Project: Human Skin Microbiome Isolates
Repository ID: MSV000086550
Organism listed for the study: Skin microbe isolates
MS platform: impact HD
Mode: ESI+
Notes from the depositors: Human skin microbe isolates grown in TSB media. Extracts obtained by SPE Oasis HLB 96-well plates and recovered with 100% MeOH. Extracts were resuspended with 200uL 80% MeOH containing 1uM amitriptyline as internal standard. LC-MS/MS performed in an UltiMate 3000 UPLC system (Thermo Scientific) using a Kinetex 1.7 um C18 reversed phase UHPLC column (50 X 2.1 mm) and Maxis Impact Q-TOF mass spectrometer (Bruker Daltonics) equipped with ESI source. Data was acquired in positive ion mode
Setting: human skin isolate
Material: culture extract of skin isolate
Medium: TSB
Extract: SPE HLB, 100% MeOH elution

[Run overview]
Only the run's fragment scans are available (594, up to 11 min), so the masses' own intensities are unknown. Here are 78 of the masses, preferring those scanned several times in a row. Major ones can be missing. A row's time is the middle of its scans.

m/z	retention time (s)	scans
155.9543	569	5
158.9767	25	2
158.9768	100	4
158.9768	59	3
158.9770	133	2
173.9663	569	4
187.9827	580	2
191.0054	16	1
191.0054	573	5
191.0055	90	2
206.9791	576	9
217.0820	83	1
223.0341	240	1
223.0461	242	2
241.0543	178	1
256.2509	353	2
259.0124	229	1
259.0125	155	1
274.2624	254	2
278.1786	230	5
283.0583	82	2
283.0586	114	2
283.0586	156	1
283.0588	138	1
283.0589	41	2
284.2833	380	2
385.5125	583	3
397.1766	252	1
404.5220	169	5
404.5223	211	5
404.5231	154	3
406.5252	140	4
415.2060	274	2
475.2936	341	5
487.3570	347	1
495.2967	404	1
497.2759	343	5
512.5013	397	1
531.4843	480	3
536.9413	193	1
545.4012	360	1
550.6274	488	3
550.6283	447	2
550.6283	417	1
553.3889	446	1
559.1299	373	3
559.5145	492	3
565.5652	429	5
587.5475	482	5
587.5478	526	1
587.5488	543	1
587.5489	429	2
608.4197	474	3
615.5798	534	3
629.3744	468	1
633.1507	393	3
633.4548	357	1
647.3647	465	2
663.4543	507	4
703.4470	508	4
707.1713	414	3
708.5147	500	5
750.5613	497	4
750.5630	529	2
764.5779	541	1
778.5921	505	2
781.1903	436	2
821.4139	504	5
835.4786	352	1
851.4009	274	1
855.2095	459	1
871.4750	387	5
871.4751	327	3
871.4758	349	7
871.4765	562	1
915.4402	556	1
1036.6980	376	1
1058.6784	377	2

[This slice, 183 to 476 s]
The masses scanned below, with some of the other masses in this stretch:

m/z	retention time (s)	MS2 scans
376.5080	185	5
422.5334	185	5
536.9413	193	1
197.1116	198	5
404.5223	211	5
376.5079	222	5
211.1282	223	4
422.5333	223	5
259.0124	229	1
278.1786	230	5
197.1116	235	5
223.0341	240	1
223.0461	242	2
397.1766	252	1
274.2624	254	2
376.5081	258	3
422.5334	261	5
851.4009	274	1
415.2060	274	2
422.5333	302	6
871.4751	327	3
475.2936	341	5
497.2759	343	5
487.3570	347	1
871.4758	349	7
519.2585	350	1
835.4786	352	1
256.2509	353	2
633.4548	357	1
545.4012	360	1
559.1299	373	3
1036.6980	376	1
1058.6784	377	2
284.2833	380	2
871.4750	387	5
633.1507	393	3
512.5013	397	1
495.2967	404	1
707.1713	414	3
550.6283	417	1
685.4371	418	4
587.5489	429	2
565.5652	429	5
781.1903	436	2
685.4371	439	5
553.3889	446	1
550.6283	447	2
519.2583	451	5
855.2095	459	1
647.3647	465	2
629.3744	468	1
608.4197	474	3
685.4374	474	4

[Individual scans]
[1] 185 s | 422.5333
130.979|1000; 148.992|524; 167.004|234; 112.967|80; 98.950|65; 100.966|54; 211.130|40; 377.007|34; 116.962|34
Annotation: Likely inorganic or metal-containing ion. Estimated probability 0.80.

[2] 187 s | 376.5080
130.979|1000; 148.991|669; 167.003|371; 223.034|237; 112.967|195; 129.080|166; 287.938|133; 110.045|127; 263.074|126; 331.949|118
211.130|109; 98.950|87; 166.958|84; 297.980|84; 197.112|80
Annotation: Likely inorganic or metal-containing ion. A better scan would help confirm this. Estimated probability 0.77.

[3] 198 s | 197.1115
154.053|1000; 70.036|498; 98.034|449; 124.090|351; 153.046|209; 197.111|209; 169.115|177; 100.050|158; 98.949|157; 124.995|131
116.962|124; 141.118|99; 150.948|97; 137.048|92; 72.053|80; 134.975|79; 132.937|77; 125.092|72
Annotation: No formula scored well. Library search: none.

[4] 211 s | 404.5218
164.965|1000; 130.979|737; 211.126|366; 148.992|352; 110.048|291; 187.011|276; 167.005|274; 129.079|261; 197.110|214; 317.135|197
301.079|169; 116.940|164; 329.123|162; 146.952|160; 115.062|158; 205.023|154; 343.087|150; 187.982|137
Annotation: Likely inorganic or metal-containing ion. A better scan would help confirm this. Estimated probability 0.78.

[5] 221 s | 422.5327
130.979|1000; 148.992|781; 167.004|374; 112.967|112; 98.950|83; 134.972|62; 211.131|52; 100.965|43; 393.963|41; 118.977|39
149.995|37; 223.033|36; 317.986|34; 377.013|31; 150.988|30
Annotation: Likely inorganic or metal-containing ion. Estimated probability 0.80.

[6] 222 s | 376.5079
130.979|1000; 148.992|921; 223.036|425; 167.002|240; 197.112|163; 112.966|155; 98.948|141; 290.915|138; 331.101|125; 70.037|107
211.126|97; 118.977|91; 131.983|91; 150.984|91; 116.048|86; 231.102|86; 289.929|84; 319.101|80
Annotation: Likely inorganic or metal-containing ion. A better scan would help confirm this. Estimated probability 0.78.

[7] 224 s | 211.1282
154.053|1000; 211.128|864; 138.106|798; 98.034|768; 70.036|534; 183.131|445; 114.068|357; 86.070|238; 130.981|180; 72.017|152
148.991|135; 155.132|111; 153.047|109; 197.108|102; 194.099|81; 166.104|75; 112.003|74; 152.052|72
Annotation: No formula scored well. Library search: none.

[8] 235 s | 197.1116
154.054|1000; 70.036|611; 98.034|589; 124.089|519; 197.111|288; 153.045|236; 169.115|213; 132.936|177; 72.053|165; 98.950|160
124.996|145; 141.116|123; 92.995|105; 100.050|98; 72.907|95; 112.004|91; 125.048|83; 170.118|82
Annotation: No formula scored well. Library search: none.

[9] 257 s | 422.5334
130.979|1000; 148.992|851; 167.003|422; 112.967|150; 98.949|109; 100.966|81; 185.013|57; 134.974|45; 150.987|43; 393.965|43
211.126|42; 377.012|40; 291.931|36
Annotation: Likely inorganic or metal-containing ion. Estimated probability 0.80.

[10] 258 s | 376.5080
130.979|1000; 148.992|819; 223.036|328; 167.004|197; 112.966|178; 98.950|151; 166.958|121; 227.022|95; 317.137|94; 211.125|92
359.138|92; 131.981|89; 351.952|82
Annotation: Likely inorganic or metal-containing ion. Estimated probability 0.80.

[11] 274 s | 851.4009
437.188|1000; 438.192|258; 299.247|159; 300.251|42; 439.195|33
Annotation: Best ion formula, uncertain: C48H60NaO12+. Estimated probability 0.79.
Assigned peaks:
  m/z 437.188 C31H26NaO+

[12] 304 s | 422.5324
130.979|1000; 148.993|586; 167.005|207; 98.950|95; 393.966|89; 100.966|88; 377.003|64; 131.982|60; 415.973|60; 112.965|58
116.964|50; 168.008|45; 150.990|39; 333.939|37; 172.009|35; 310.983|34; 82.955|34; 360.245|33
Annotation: Likely inorganic or metal-containing ion. Estimated probability 0.80.

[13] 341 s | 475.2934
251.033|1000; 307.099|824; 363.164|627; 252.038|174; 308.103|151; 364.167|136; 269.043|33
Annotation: Best ion formula, uncertain: C26H35N8O+. This ion alone may not settle the call. Some main peaks are unassigned, so the spectrum may be mixed.

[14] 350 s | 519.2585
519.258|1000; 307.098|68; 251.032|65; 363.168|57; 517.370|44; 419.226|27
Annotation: Best ion formula, uncertain: C27H36N4NaO5+. This ion alone may not settle the call. Estimated probability 0.69.
Assigned peaks:
  m/z 363.168 C20H24N2NaO3+
  m/z 419.226 C19H32N4NaO5+
  m/z 519.258 C27H36N4NaO5+ precursor

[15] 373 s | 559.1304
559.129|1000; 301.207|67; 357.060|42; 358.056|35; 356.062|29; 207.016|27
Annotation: Best ion formula, uncertain: C26H25ClN6NaO3S+. A better scan would help confirm this. Estimated probability 0.69.
Possible structures for C26H25ClN6O3S [M+Na]+ (probability):
  N#CCCN(C1CCCC1)S(=O)(=O)c1ccc(Nc2ncc3c(n2)-c2ccc(Cl)cc2NC(=O)C3)cc1 (0.08)
  [C-]#[N+]CCN(C1CCCC1)S(=O)(=O)c1ccc(Nc2ncc3c(n2)-c2ccc(Cl)cc2NC(=O)C3)cc1 (0.03)
  not listed (0.89)
Assigned peaks:
  m/z 356.062 C18H15ClN3OS+
  m/z 559.129 C26H25ClN6NaO3S+ precursor

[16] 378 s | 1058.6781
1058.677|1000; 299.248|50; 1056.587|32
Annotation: Best ion formula, uncertain: C53H93N7NaO13+. A better scan would help confirm this. Estimated probability 0.68.
Possible structures for C53H93N7O13 [M+Na]+ (probability):
  Surfactin C, CC(C)CCCCCCCCCC1CC(O)=NC(CCC(=O)O)C(O)=NC(CC(C)C)C(O)=NC(CC(C)C)C(O)=NC(C(C)C)C(O)=NC(CC(=O)O)C(O)=NC(CC(C)C)C(O)=NC(CC(C)C)C(=O)O1 (0.11)
  not listed (0.89)
Assigned peaks:
  m/z 299.248 C20H31N2+
  m/z 1058.677 C53H93N7NaO13+ precursor

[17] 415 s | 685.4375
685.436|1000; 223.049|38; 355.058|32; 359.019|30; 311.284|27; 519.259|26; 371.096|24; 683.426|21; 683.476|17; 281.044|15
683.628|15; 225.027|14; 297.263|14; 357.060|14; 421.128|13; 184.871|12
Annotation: Ion formula C42H63NaO4P+; adduct and structure open. This ion alone may not settle the call.

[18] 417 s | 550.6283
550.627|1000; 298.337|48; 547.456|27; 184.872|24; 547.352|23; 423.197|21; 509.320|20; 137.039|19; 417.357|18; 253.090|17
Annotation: Likely inorganic or metal-containing ion. A better scan would help confirm this. Estimated probability 0.68.

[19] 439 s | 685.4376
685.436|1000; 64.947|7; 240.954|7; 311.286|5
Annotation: Best ion formula, uncertain: C37H67O7P2+. A better scan would help confirm this.

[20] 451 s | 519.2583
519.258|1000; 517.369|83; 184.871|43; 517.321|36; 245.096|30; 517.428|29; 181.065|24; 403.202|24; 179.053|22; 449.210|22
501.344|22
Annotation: Best ion formula, uncertain: C27H34F3N4O3+. A better scan would help confirm this.

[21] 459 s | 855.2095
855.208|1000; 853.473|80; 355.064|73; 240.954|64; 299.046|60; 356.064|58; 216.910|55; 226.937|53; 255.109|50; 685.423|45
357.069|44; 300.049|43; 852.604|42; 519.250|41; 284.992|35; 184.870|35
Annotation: Best ion formula, uncertain: C42H40NaO18+. A better scan would help confirm this.

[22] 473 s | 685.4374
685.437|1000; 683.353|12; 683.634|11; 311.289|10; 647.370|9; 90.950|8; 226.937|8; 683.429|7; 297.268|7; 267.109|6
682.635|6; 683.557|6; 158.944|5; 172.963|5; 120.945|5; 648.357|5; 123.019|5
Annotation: Ion formula C42H63NaO4P+; adduct and structure open. This ion alone may not settle the call.

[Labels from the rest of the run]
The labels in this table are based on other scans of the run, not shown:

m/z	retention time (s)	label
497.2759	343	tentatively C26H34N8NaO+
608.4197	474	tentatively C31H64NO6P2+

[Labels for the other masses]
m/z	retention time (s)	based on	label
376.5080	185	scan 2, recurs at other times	probably an inorganic or metal-containing ion (perhaps background, or a peak's tail)
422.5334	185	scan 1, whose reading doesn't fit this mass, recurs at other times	unknown (perhaps background, or a peak's tail)
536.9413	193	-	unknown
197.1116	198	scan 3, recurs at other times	unknown (perhaps background, or a peak's tail)
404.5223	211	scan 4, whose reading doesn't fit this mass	unknown
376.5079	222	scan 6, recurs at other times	probably an inorganic or metal-containing ion (perhaps background, or a peak's tail)
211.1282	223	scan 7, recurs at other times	unknown (perhaps background, or a peak's tail)
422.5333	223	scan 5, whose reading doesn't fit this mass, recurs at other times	unknown (perhaps background, or a peak's tail)
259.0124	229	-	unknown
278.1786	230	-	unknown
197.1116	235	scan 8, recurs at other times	unknown (perhaps background, or a peak's tail)
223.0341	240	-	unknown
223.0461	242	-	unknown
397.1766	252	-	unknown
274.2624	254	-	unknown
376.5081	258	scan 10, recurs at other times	probably an inorganic or metal-containing ion (perhaps background, or a peak's tail)
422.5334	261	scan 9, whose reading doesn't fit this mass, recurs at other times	unknown (perhaps background, or a peak's tail)
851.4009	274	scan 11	tentatively C48H60NaO12+
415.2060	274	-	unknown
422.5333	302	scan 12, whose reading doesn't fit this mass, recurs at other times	unknown (perhaps background, or a peak's tail)
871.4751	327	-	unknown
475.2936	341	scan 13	tentatively C26H35N8O+ (the spectrum may be mixed)
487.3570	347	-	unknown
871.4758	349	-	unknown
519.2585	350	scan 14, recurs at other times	tentatively C27H36N4NaO5+ (perhaps background, or a peak's tail)
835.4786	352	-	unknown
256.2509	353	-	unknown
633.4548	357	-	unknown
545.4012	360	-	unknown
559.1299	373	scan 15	tentatively C26H25ClN6NaO3S+
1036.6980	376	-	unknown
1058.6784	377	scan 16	tentatively C53H93N7NaO13+
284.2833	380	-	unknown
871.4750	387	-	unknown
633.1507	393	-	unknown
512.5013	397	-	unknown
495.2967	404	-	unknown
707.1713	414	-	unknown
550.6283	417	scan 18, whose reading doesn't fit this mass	unknown
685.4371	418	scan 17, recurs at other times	probably C42H63NaO4P+ (perhaps background, or a peak's tail)
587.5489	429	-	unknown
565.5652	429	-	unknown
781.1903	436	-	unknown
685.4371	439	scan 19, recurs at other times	tentatively C37H67O7P2+ (perhaps background, or a peak's tail)
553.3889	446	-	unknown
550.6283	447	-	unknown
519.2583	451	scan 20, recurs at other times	tentatively C27H34F3N4O3+ (perhaps background, or a peak's tail)
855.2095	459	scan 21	tentatively C42H40NaO18+
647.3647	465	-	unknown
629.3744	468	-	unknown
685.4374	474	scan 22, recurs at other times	probably C42H63NaO4P+ (perhaps background, or a peak's tail)